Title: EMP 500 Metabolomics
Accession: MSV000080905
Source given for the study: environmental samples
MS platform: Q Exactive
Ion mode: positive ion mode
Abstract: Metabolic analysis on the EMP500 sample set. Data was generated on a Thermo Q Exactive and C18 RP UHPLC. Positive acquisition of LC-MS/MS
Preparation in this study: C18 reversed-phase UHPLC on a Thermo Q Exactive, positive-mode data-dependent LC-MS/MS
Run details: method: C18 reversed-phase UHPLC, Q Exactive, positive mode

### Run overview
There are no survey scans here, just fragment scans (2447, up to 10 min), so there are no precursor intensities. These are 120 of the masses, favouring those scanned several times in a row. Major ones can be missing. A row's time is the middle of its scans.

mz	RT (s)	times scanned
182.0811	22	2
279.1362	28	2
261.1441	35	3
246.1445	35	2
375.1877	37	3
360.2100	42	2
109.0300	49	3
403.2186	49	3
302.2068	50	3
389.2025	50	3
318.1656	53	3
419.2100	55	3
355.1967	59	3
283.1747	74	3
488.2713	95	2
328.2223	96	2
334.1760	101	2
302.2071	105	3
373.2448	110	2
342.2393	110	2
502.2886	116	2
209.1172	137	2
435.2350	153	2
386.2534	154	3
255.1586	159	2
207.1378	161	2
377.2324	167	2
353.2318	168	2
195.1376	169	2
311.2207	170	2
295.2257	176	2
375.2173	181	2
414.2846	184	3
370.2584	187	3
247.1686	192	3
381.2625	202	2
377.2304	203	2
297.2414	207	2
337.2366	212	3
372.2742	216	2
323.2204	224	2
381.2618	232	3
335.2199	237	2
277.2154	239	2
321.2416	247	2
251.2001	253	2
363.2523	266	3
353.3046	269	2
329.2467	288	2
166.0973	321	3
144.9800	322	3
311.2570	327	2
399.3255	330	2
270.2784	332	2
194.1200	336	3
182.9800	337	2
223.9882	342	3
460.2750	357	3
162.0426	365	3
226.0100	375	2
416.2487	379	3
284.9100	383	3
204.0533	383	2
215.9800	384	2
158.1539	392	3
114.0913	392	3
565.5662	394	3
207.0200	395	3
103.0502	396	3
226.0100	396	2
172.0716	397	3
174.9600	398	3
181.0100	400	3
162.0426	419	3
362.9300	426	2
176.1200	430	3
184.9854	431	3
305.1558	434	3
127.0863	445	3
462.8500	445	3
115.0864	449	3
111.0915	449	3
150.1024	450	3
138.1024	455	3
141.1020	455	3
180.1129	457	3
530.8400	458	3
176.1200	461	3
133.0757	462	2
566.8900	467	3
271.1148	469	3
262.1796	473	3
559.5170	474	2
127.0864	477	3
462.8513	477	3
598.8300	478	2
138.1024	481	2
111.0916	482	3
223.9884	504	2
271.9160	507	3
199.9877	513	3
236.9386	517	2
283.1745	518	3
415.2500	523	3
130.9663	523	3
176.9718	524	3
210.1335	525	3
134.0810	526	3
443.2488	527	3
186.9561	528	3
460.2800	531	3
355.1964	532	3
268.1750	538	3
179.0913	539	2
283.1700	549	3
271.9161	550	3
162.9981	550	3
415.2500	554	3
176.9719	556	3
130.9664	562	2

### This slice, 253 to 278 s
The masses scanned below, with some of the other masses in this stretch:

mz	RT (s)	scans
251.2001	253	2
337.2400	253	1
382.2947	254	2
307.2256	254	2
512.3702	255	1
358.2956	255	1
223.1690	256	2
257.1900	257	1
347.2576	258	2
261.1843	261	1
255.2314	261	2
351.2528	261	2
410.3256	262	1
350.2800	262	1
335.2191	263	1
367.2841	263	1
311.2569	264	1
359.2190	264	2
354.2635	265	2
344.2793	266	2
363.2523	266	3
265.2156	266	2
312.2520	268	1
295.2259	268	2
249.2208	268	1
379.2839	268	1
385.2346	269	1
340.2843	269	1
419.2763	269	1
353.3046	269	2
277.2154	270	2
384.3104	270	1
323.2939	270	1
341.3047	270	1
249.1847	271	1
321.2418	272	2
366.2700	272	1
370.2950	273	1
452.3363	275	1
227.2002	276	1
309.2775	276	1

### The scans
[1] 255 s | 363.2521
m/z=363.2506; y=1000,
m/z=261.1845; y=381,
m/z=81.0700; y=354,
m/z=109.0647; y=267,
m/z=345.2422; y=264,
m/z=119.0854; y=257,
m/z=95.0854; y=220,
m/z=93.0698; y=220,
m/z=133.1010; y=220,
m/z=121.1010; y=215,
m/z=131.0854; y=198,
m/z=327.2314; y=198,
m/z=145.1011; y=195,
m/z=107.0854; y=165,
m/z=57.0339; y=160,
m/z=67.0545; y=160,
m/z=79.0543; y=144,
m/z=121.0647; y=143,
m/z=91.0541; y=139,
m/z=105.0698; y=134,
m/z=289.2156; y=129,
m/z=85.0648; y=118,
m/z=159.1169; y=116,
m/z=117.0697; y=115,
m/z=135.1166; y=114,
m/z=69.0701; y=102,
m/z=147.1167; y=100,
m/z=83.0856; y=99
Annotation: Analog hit: FA 18:4;O | [M+H-H2O]+ | delta +88.0524 | +C4H8O2. That gives C22H35O4+. The scaffold is a hypothesis.
Annotated peaks:
m/z 363.2506 C22H35O4+ (precursor)
m/z 345.2422 C22H33O3+ (loss of H2O)
m/z 261.1845 C17H25O2+
m/z 159.1169 C12H15+
m/z 147.1167 C11H15+
m/z 145.1011 C11H13+
m/z 135.1166 C10H15+
m/z 133.1010 C10H13+
m/z 131.0854 C10H11+
m/z 121.0647 C8H9O+
m/z 119.0854 C9H11+
m/z 117.0697 C9H9+
m/z 109.0647 C7H9O+
m/z 107.0854 C8H11+
m/z 105.0698 C8H9+
m/z 95.0854 C7H11+
m/z 93.0698 C7H9+
m/z 91.0541 C7H7+
m/z 83.0856 C6H11+
m/z 81.0700 C6H9+
m/z 79.0543 C6H7+
m/z 69.0701 C5H9+
m/z 67.0545 C5H7+
m/z 57.0339 C3H5O+

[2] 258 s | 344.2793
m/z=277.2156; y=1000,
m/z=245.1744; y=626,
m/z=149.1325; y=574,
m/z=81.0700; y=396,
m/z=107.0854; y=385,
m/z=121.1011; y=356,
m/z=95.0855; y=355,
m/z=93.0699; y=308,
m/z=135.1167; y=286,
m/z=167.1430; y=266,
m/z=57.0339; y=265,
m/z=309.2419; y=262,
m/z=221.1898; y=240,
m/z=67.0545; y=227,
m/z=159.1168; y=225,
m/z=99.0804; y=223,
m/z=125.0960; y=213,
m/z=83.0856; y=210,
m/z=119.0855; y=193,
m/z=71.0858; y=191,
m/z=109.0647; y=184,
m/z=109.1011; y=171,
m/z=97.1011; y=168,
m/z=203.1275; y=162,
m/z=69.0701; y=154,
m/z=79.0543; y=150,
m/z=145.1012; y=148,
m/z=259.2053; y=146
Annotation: Likely formula C19H34O4 ([M+NH4]+, ion C19H38NO4+).
Annotated peaks:
m/z 309.2419 C19H33O3+ (loss of H2O + NH3)
m/z 277.2156 C18H29O2+
m/z 259.2053 C18H27O+
m/z 245.1744 C13H25O4+ (loss of C6H13N)
m/z 203.1275 C10H19O4+
m/z 167.1430 C11H19O+
m/z 159.1168 C12H15+
m/z 149.1325 C11H17+
m/z 145.1012 C11H13+
m/z 135.1167 C10H15+
m/z 125.0960 C8H13O+
m/z 119.0855 C9H11+
m/z 109.1011 C8H13+
m/z 109.0647 C7H9O+
m/z 107.0854 C8H11+
m/z 99.0804 C6H11O+
m/z 97.1011 C7H13+
m/z 95.0855 C7H11+
m/z 93.0699 C7H9+
m/z 83.0856 C6H11+
m/z 81.0700 C6H9+
m/z 79.0543 C6H7+
m/z 71.0858 C5H11+
m/z 69.0701 C5H9+
m/z 67.0545 C5H7+
m/z 57.0339 C3H5O+

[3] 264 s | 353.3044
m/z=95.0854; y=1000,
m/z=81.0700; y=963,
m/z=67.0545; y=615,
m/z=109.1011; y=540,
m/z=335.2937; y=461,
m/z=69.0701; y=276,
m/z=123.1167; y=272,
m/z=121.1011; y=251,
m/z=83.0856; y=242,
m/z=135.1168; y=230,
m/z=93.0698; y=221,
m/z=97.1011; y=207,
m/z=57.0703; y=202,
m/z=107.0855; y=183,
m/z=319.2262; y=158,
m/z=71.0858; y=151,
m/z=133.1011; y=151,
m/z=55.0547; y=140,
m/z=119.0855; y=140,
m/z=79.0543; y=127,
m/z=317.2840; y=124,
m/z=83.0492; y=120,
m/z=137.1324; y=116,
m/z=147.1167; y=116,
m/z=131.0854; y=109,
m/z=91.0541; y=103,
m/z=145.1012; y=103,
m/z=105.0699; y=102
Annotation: Composition C22H41O3+; not identified further. This scan alone may not settle the call.
Annotated peaks:
m/z 335.2937 C22H39O2+ (loss of H2O)
m/z 317.2840 C22H37O+ (loss of 2 H2O)
m/z 147.1167 C11H15+
m/z 145.1012 C11H13+
m/z 137.1324 C10H17+
m/z 135.1168 C10H15+
m/z 133.1011 C10H13+
m/z 131.0854 C10H11+
m/z 123.1167 C9H15+
m/z 119.0855 C9H11+
m/z 109.1011 C8H13+
m/z 107.0855 C8H11+
m/z 105.0699 C8H9+
m/z 97.1011 C7H13+
m/z 95.0854 C7H11+
m/z 93.0698 C7H9+
m/z 91.0541 C7H7+
m/z 83.0856 C6H11+
m/z 83.0492 C5H7O+
m/z 81.0700 C6H9+
m/z 79.0543 C6H7+
m/z 71.0858 C5H11+
m/z 69.0701 C5H9+
m/z 67.0545 C5H7+
m/z 57.0703 C4H9+
m/z 55.0547 C4H7+

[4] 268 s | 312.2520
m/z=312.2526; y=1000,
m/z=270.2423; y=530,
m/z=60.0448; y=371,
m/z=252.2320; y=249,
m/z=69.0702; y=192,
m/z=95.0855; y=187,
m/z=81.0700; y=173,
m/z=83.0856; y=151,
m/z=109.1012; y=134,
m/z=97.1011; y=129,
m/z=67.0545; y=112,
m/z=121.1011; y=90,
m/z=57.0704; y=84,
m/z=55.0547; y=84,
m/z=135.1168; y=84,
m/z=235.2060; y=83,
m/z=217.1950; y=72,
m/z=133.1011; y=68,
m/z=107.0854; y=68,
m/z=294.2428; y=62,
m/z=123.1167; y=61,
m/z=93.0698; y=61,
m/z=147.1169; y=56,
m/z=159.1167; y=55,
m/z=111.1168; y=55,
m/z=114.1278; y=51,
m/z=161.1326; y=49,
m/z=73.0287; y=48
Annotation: Composition C18H34NO3+; not identified further.
Annotated peaks:
m/z 312.2526 C18H34NO3+ (precursor)
m/z 294.2428 C18H32NO2+ (loss of H2O)
m/z 270.2423 C16H32NO2+ (loss of C2H2O)
m/z 252.2320 C16H30NO+ (loss of C2H4O2)
m/z 235.2060 C16H27O+ (loss of C2H7NO2)
m/z 217.1950 C16H25+
m/z 161.1326 C12H17+
m/z 159.1167 C12H15+
m/z 147.1169 C11H15+
m/z 135.1168 C10H15+
m/z 133.1011 C10H13+
m/z 123.1167 C9H15+
m/z 114.1278 C7H16N+
m/z 111.1168 C8H15+
m/z 109.1012 C8H13+
m/z 107.0854 C8H11+
m/z 97.1011 C7H13+
m/z 95.0855 C7H11+
m/z 93.0698 C7H9+
m/z 83.0856 C6H11+
m/z 81.0700 C6H9+
m/z 73.0287 C3H5O2+
m/z 69.0702 C5H9+
m/z 67.0545 C5H7+
m/z 60.0448 C2H6NO+
m/z 57.0704 C4H9+
m/z 55.0547 C4H7+

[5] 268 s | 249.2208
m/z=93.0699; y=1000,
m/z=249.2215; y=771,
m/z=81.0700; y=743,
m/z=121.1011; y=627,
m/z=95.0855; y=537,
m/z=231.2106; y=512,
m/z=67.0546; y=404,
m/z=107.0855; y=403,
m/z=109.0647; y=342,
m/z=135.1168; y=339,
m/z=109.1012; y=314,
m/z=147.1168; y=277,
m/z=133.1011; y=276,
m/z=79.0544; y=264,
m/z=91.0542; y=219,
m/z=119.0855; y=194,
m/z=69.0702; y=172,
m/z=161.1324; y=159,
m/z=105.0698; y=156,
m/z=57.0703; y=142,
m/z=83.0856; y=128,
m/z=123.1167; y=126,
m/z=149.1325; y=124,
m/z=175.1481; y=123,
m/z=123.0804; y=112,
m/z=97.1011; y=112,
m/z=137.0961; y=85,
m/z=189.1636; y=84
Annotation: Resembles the [M+H]+ spectrum of FA 18:4 (m/z 277.2162); the precursor differs by -CO. Formula C17H28O, [M+H]+. The scaffold is a hypothesis.
Annotated peaks:
m/z 249.2215 C17H29O+ (precursor)
m/z 231.2106 C17H27+ (loss of H2O)
m/z 175.1481 C13H19+ (loss of C4H10O)
m/z 161.1324 C12H17+ (loss of C5H12O)
m/z 149.1325 C11H17+
m/z 147.1168 C11H15+
m/z 135.1168 C10H15+
m/z 133.1011 C10H13+
m/z 123.1167 C9H15+
m/z 123.0804 C8H11O+
m/z 119.0855 C9H11+
m/z 109.1012 C8H13+
m/z 109.0647 C7H9O+
m/z 107.0855 C8H11+
m/z 105.0698 C8H9+
m/z 97.1011 C7H13+
m/z 95.0855 C7H11+
m/z 93.0699 C7H9+
m/z 91.0542 C7H7+
m/z 83.0856 C6H11+
m/z 81.0700 C6H9+
m/z 79.0544 C6H7+
m/z 69.0702 C5H9+
m/z 67.0546 C5H7+
m/z 57.0703 C4H9+

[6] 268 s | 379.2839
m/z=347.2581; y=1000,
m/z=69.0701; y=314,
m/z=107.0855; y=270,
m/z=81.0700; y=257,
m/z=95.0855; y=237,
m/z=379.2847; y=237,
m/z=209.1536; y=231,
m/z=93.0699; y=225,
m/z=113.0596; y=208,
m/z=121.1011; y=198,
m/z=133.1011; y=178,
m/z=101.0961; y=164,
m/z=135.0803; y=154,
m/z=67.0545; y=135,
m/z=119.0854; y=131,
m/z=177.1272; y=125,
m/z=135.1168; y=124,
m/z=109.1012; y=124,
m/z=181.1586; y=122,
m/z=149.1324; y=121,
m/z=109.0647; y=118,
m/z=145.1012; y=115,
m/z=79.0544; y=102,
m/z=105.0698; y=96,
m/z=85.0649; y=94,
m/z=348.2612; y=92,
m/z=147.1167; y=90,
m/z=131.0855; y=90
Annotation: Likely formula C23H38O4 ([M+H]+, ion C23H39O4+).
Annotated peaks:
m/z 379.2847 C23H39O4+ (precursor)
m/z 347.2581 C22H35O3+ (loss of CH4O)
m/z 209.1536 C13H21O2+
m/z 181.1586 C12H21O+
m/z 177.1272 C12H17O+
m/z 149.1324 C11H17+
m/z 147.1167 C11H15+
m/z 145.1012 C11H13+
m/z 135.1168 C10H15+
m/z 135.0803 C9H11O+
m/z 133.1011 C10H13+
m/z 131.0855 C10H11+
m/z 119.0854 C9H11+
m/z 113.0596 C6H9O2+
m/z 109.1012 C8H13+
m/z 109.0647 C7H9O+
m/z 107.0855 C8H11+
m/z 105.0698 C8H9+
m/z 101.0961 C6H13O+
m/z 95.0855 C7H11+
m/z 93.0699 C7H9+
m/z 85.0649 C5H9O+
m/z 81.0700 C6H9+
m/z 79.0544 C6H7+
m/z 69.0701 C5H9+
m/z 67.0545 C5H7+

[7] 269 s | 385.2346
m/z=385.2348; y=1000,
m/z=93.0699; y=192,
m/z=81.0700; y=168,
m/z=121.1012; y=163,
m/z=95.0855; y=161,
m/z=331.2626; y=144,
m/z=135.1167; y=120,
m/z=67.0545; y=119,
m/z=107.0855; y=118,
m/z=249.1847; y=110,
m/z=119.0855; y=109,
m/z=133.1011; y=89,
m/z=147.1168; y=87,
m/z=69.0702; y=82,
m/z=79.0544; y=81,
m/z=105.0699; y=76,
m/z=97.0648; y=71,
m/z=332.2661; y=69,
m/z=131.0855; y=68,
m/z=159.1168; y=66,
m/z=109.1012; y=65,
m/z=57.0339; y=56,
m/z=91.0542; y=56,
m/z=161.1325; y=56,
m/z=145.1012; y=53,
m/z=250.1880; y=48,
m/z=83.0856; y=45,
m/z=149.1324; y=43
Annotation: Composition C22H34NaO4+; not identified further. Another ion of the same compound would help confirm this.
Annotated peaks:
m/z 385.2348 C22H34NaO4+ (precursor)
m/z 249.1847 C16H25O2+
m/z 161.1325 C12H17+
m/z 159.1168 C12H15+
m/z 149.1324 C11H17+
m/z 147.1168 C11H15+
m/z 145.1012 C11H13+
m/z 135.1167 C10H15+
m/z 133.1011 C10H13+
m/z 131.0855 C10H11+
m/z 119.0855 C9H11+
m/z 109.1012 C8H13+
m/z 107.0855 C8H11+
m/z 105.0699 C8H9+
m/z 97.0648 C6H9O+
m/z 95.0855 C7H11+
m/z 93.0699 C7H9+
m/z 91.0542 C7H7+
m/z 83.0856 C6H11+
m/z 81.0700 C6H9+
m/z 79.0544 C6H7+
m/z 69.0702 C5H9+
m/z 67.0545 C5H7+
m/z 57.0339 C3H5O+

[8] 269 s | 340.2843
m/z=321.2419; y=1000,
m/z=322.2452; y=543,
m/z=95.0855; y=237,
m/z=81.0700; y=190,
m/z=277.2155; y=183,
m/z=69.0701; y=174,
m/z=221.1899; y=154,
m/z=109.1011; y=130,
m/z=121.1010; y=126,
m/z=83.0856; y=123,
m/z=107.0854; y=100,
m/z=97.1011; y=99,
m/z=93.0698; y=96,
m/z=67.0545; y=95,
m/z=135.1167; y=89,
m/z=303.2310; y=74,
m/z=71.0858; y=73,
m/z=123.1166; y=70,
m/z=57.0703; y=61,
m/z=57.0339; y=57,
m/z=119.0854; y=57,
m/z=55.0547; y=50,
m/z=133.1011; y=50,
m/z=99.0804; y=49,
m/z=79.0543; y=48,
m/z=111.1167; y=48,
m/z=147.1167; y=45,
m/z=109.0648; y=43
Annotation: Composition C20H38NO3+; not identified further. Some main peaks are unassigned, so the spectrum may be mixed.

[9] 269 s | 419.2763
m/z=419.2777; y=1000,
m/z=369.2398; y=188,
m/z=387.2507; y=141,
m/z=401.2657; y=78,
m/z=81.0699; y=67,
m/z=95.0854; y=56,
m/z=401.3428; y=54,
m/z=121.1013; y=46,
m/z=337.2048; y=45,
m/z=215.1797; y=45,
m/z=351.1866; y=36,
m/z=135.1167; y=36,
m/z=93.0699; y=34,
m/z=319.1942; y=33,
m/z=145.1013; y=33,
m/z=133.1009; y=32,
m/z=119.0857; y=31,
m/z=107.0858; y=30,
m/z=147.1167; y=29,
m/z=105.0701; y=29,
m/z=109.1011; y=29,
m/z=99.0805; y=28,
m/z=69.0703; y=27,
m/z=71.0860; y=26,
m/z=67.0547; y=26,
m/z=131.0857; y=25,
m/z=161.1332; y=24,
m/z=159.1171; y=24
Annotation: Best ion formula, uncertain: C23H40NaO5+. This scan alone may not settle the call.
Ranked candidates for C23H40O5 [M+Na]+:
Pgf2alpha isopropyl ester, CCCCCC(O)C=CC1C(O)CC(O)C1CC=CCCCC(=O)OC(C)C: 0.10
CCCCCC(O)C=CC1C(O)CC(=O)C1CCCCCCC(=O)OC(C)C: 0.06
CCCCCC(=O)CCC1C(O)CC(O)C1CC=CCCCC(=O)OC(C)C: 0.05
something else: 0.79
Annotated peaks:
m/z 419.2777 C23H40NaO5+ (precursor)
m/z 401.2657 C23H38NaO4+ (loss of H2O)
m/z 387.2507 C22H36NaO4+ (loss of CH4O)
m/z 215.1797 C16H23+
m/z 161.1332 C12H17+
m/z 159.1171 C12H15+
m/z 147.1167 C11H15+
m/z 145.1013 C11H13+
m/z 135.1167 C10H15+
m/z 133.1009 C10H13+
m/z 131.0857 C10H11+
m/z 119.0857 C9H11+
m/z 109.1011 C8H13+
m/z 107.0858 C8H11+
m/z 105.0701 C8H9+
m/z 99.0805 C6H11O+
m/z 95.0854 C7H11+
m/z 93.0699 C7H9+
m/z 81.0699 C6H9+
m/z 71.0860 C5H11+
m/z 69.0703 C5H9+
m/z 67.0547 C5H7+

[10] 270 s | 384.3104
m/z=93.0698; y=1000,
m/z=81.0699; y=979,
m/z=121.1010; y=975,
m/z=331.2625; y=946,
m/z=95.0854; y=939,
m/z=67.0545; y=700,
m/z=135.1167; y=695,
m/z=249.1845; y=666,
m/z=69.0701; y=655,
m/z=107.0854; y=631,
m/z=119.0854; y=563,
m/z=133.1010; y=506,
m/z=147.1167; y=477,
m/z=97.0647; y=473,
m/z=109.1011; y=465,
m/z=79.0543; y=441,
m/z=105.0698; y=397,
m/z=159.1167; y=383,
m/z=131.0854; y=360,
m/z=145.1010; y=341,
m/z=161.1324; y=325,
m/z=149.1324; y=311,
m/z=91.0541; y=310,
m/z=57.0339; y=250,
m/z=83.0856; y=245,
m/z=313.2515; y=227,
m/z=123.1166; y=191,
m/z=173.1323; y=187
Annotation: Likely formula C22H38O4 ([M+NH4]+, ion C22H42NO4+).
Annotated peaks:
m/z 331.2625 C22H35O2+ (loss of 2 H2O + NH3)
m/z 313.2515 C22H33O+
m/z 173.1323 C13H17+
m/z 161.1324 C12H17+
m/z 159.1167 C12H15+
m/z 149.1324 C11H17+
m/z 147.1167 C11H15+
m/z 145.1010 C11H13+
m/z 135.1167 C10H15+
m/z 133.1010 C10H13+
m/z 131.0854 C10H11+
m/z 123.1166 C9H15+
m/z 119.0854 C9H11+
m/z 109.1011 C8H13+
m/z 107.0854 C8H11+
m/z 105.0698 C8H9+
m/z 97.0647 C6H9O+
m/z 95.0854 C7H11+
m/z 93.0698 C7H9+
m/z 91.0541 C7H7+
m/z 83.0856 C6H11+
m/z 81.0699 C6H9+
m/z 79.0543 C6H7+
m/z 69.0701 C5H9+
m/z 67.0545 C5H7+
m/z 57.0339 C3H5O+

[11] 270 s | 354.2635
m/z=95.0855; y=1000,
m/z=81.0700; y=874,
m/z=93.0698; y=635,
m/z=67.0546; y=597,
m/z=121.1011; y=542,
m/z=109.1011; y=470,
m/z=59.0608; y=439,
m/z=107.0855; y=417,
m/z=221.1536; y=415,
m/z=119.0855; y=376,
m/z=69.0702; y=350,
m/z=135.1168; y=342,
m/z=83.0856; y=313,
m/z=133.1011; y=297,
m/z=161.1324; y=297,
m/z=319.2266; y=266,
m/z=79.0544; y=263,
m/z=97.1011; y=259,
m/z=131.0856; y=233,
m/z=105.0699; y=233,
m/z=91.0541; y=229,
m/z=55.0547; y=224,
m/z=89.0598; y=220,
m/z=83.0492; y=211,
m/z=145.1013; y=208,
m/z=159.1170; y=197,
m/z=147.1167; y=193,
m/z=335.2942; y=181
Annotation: Likely formula C20H32O4 ([M+NH4]+, ion C20H36NO4+).
Annotated peaks:
m/z 319.2266 C20H31O3+ (loss of H2O + NH3)
m/z 221.1536 C14H21O2+
m/z 161.1324 C12H17+
m/z 159.1170 C12H15+
m/z 147.1167 C11H15+
m/z 145.1013 C11H13+
m/z 135.1168 C10H15+
m/z 133.1011 C10H13+
m/z 131.0856 C10H11+
m/z 119.0855 C9H11+
m/z 109.1011 C8H13+
m/z 107.0855 C8H11+
m/z 105.0699 C8H9+
m/z 97.1011 C7H13+
m/z 95.0855 C7H11+
m/z 93.0698 C7H9+
m/z 91.0541 C7H7+
m/z 83.0856 C6H11+
m/z 83.0492 C5H7O+
m/z 81.0700 C6H9+
m/z 79.0544 C6H7+
m/z 69.0702 C5H9+
m/z 67.0546 C5H7+
m/z 55.0547 C4H7+

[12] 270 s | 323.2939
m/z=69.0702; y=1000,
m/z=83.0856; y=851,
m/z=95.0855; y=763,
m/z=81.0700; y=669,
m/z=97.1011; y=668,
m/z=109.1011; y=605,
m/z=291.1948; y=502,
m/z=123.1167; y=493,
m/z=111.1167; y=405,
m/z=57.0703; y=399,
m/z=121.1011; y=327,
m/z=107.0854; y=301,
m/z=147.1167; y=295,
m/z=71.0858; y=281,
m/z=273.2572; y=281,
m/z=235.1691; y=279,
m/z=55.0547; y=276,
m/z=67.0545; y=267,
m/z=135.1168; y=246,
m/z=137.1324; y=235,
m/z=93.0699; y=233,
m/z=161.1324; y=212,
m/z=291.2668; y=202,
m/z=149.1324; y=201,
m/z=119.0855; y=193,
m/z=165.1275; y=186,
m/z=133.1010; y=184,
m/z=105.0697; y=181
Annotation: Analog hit: FA 18:1;O methyl ester | [M+H-H2O]+ | delta +28.0313 | +C2H4. That gives C21H39O2+. Likely change: C2H4 more (chain two carbons longer, or two methyls). The formula is firmer than the structure.
Annotated peaks:
m/z 291.2668 C20H35O+ (loss of CH4O)
m/z 273.2572 C20H33+
m/z 165.1275 C11H17O+
m/z 161.1324 C12H17+
m/z 149.1324 C11H17+
m/z 147.1167 C11H15+
m/z 137.1324 C10H17+
m/z 135.1168 C10H15+
m/z 133.1010 C10H13+
m/z 123.1167 C9H15+
m/z 119.0855 C9H11+
m/z 111.1167 C8H15+
m/z 109.1011 C8H13+
m/z 107.0854 C8H11+
m/z 105.0697 C8H9+
m/z 97.1011 C7H13+
m/z 95.0855 C7H11+
m/z 93.0699 C7H9+
m/z 83.0856 C6H11+
m/z 81.0700 C6H9+
m/z 71.0858 C5H11+
m/z 69.0702 C5H9+
m/z 67.0545 C5H7+
m/z 57.0703 C4H9+
m/z 55.0547 C4H7+

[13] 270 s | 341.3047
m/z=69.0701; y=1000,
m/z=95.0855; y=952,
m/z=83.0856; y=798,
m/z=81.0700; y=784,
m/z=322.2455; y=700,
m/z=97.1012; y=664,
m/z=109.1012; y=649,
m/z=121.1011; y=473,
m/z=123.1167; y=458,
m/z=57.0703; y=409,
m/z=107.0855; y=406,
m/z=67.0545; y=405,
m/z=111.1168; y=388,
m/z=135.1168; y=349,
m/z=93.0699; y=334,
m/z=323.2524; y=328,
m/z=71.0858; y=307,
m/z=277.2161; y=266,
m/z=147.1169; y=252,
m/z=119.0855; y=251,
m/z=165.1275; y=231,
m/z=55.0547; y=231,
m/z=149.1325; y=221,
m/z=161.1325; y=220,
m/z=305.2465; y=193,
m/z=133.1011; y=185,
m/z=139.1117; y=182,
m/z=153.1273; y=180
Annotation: Level 3: related to FA 18:1, with +C3H6O (+58.0419 Da). Ion C21H41O3+, neutral C21H40O3. The link is tentative.
Annotated peaks:
m/z 165.1275 C11H17O+
m/z 153.1273 C10H17O+
m/z 149.1325 C11H17+
m/z 147.1169 C11H15+
m/z 139.1117 C9H15O+
m/z 135.1168 C10H15+
m/z 133.1011 C10H13+
m/z 123.1167 C9H15+
m/z 119.0855 C9H11+
m/z 111.1168 C8H15+
m/z 109.1012 C8H13+
m/z 107.0855 C8H11+
m/z 97.1012 C7H13+
m/z 95.0855 C7H11+
m/z 93.0699 C7H9+
m/z 83.0856 C6H11+
m/z 81.0700 C6H9+
m/z 71.0858 C5H11+
m/z 69.0701 C5H9+
m/z 67.0545 C5H7+
m/z 57.0703 C4H9+
m/z 55.0547 C4H7+

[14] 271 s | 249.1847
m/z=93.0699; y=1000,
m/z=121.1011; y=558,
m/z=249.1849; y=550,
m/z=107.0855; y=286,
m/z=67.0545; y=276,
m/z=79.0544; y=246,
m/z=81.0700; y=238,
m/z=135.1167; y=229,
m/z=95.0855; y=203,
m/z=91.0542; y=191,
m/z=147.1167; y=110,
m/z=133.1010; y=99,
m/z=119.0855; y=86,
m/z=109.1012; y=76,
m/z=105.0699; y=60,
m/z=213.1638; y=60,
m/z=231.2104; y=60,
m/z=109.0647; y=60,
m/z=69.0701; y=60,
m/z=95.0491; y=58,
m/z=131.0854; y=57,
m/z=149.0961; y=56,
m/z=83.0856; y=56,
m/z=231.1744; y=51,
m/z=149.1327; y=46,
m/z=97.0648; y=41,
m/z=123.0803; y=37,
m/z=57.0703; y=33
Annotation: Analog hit: FA 18:3;O | [M+H-H2O]+ | delta -28.0313 | -C2H4. That gives C16H25O2+. The scaffold is a hypothesis.
Annotated peaks:
m/z 249.1849 C16H25O2+ (precursor)
m/z 231.1744 C16H23O+ (loss of H2O)
m/z 213.1638 C16H21+ (loss of 2 H2O)
m/z 149.1327 C11H17+
m/z 149.0961 C10H13O+
m/z 147.1167 C11H15+
m/z 135.1167 C10H15+
m/z 133.1010 C10H13+
m/z 131.0854 C10H11+
m/z 119.0855 C9H11+
m/z 109.1012 C8H13+
m/z 109.0647 C7H9O+
m/z 107.0855 C8H11+
m/z 105.0699 C8H9+
m/z 97.0648 C6H9O+
m/z 95.0855 C7H11+
m/z 95.0491 C6H7O+
m/z 93.0699 C7H9+
m/z 91.0542 C7H7+
m/z 83.0856 C6H11+
m/z 81.0700 C6H9+
m/z 79.0544 C6H7+
m/z 69.0701 C5H9+
m/z 67.0545 C5H7+
m/z 57.0703 C4H9+

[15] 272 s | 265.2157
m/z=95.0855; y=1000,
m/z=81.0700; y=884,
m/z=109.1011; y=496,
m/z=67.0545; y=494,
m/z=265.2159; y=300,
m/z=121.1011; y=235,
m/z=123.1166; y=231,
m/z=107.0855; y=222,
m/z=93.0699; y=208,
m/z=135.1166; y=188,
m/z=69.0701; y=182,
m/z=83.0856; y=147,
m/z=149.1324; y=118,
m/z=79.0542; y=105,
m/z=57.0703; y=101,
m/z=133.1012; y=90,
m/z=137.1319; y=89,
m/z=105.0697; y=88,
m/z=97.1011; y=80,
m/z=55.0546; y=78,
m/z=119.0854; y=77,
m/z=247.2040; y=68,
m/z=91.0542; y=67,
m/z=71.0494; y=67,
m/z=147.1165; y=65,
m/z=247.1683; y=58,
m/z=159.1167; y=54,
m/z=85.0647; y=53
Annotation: Composition C17H29O2+; not identified further.
Annotated peaks:
m/z 265.2159 C17H29O2+ (precursor)
m/z 247.2040 C17H27O+ (loss of H2O)
m/z 149.1324 C11H17+
m/z 147.1165 C11H15+
m/z 137.1319 C10H17+
m/z 135.1166 C10H15+
m/z 133.1012 C10H13+
m/z 123.1166 C9H15+
m/z 119.0854 C9H11+
m/z 109.1011 C8H13+
m/z 107.0855 C8H11+
m/z 105.0697 C8H9+
m/z 97.1011 C7H13+
m/z 95.0855 C7H11+
m/z 93.0699 C7H9+
m/z 91.0542 C7H7+
m/z 85.0647 C5H9O+
m/z 83.0856 C6H11+
m/z 81.0700 C6H9+
m/z 79.0542 C6H7+
m/z 71.0494 C4H7O+
m/z 69.0701 C5H9+
m/z 67.0545 C5H7+
m/z 57.0703 C4H9+
m/z 55.0546 C4H7+

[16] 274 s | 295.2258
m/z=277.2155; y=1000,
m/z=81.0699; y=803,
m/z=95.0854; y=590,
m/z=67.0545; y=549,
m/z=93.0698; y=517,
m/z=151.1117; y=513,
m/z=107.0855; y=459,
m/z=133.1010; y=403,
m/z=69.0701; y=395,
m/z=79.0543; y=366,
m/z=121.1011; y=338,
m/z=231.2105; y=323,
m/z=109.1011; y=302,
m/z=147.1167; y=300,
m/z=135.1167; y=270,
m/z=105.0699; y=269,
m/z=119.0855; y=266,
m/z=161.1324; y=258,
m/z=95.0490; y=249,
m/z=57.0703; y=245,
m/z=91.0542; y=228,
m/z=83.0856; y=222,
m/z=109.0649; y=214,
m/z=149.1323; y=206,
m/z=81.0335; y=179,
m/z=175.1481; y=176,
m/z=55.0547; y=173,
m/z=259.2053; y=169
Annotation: Composition C18H31O3+; not identified further.
Annotated peaks:
m/z 277.2155 C18H29O2+ (loss of H2O)
m/z 259.2053 C18H27O+ (loss of 2 H2O)
m/z 231.2105 C17H27+ (loss of CH2O2 + H2O)
m/z 175.1481 C13H19+
m/z 161.1324 C12H17+
m/z 151.1117 C10H15O+
m/z 149.1323 C11H17+
m/z 147.1167 C11H15+
m/z 135.1167 C10H15+
m/z 133.1010 C10H13+
m/z 119.0855 C9H11+
m/z 109.1011 C8H13+
m/z 109.0649 C7H9O+
m/z 107.0855 C8H11+
m/z 105.0699 C8H9+
m/z 95.0854 C7H11+
m/z 95.0490 C6H7O+
m/z 93.0698 C7H9+
m/z 91.0542 C7H7+
m/z 83.0856 C6H11+
m/z 81.0699 C6H9+
m/z 81.0335 C5H5O+
m/z 79.0543 C6H7+
m/z 69.0701 C5H9+
m/z 67.0545 C5H7+
m/z 57.0703 C4H9+
m/z 55.0547 C4H7+

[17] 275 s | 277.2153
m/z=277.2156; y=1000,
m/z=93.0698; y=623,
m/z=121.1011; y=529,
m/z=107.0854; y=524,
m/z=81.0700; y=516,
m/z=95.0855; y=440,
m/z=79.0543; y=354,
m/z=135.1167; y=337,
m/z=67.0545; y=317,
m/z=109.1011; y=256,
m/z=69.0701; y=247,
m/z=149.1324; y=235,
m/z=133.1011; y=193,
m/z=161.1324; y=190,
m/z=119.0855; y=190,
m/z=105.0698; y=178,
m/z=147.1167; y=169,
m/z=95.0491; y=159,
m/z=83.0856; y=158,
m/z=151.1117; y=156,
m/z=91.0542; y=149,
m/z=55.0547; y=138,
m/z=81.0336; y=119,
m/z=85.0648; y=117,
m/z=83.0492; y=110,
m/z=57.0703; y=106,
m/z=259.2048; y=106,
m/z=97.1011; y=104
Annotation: Composition C18H29O2+; not identified further.
Annotated peaks:
m/z 277.2156 C18H29O2+ (precursor)
m/z 259.2048 C18H27O+ (loss of H2O)
m/z 161.1324 C12H17+
m/z 151.1117 C10H15O+
m/z 149.1324 C11H17+
m/z 147.1167 C11H15+
m/z 135.1167 C10H15+
m/z 133.1011 C10H13+
m/z 119.0855 C9H11+
m/z 109.1011 C8H13+
m/z 107.0854 C8H11+
m/z 105.0698 C8H9+
m/z 97.1011 C7H13+
m/z 95.0855 C7H11+
m/z 95.0491 C6H7O+
m/z 93.0698 C7H9+
m/z 91.0542 C7H7+
m/z 85.0648 C5H9O+
m/z 83.0856 C6H11+
m/z 83.0492 C5H7O+
m/z 81.0700 C6H9+
m/z 81.0336 C5H5O+
m/z 79.0543 C6H7+
m/z 69.0701 C5H9+
m/z 67.0545 C5H7+
m/z 57.0703 C4H9+
m/z 55.0547 C4H7+

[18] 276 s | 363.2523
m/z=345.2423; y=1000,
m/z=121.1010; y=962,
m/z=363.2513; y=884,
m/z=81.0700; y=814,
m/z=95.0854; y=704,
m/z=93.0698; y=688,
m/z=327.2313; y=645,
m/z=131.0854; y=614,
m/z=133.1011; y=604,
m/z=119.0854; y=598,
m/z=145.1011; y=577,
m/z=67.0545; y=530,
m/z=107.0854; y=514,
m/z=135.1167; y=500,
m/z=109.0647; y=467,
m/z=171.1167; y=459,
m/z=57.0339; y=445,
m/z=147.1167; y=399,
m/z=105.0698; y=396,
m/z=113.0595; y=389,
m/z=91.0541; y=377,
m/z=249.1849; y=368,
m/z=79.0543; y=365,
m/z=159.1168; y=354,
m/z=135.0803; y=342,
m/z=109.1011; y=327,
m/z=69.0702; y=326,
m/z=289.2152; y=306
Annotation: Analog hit: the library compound | CC1CCC2(CO)C(C(=O)O)=CCCC2C1(C)CCC(CO)CCO | [M+H-2H2O]+ | delta +44.0262 | +C2H4O. That gives C22H35O4+. The link is tentative.
Annotated peaks:
m/z 363.2513 C22H35O4+ (precursor)
m/z 345.2423 C22H33O3+ (loss of H2O)
m/z 327.2313 C22H31O2+ (loss of 2 H2O)
m/z 171.1167 C13H15+
m/z 159.1168 C12H15+
m/z 147.1167 C11H15+
m/z 145.1011 C11H13+
m/z 135.1167 C10H15+
m/z 135.0803 C9H11O+
m/z 133.1011 C10H13+
m/z 131.0854 C10H11+
m/z 119.0854 C9H11+
m/z 109.1011 C8H13+
m/z 107.0854 C8H11+
m/z 105.0698 C8H9+
m/z 95.0854 C7H11+
m/z 93.0698 C7H9+
m/z 91.0541 C7H7+
m/z 81.0700 C6H9+
m/z 79.0543 C6H7+
m/z 69.0702 C5H9+
m/z 67.0545 C5H7+

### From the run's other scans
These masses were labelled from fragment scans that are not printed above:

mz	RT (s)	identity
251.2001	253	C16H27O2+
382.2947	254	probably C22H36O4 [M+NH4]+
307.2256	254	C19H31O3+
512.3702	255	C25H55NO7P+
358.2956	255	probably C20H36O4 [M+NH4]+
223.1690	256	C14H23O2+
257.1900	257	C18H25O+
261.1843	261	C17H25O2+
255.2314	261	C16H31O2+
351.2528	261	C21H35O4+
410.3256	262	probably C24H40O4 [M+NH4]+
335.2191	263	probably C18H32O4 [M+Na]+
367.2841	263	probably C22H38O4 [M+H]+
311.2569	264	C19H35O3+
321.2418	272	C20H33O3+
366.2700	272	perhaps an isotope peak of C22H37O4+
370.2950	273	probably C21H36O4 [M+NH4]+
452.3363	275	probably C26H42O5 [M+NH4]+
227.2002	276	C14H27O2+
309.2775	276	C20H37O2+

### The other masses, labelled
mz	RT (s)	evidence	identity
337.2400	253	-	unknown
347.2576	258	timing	probably [M+H-H2O]+ of the molecule that gives 382.2947 (C22H36O4)
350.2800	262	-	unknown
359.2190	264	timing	probably [M+Na]+ of the molecule that gives 354.2635 (C20H32O4)
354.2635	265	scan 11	probably C20H32O4 [M+NH4]+
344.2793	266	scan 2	probably C19H34O4 [M+NH4]+
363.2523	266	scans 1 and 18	C22H35O4+
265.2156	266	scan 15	C17H29O2+
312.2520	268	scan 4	C18H34NO3+
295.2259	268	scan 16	C18H31O3+
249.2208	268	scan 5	probably C17H28O [M+H]+
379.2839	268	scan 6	probably C23H38O4 [M+H]+
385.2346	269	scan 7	probably C22H34NaO4+
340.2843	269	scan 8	probably C20H38NO3+ (the spectrum may be mixed)
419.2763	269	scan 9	tentatively C23H40NaO5+
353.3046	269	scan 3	probably C22H41O3+
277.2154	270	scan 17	C18H29O2+
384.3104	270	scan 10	probably C22H38O4 [M+NH4]+
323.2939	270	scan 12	C21H39O2+
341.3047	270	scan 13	C21H41O3+
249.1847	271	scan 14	C16H25O2+

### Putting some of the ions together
- At 254 s, 2 masses probably come from one molecule, C22H36O4: 382.2947 [M+NH4]+ and 347.2576 [M+H-H2O]+.
- At 265 s, 2 masses probably come from one molecule, C20H32O4: 354.2635 [M+NH4]+ and 359.2190 [M+Na]+.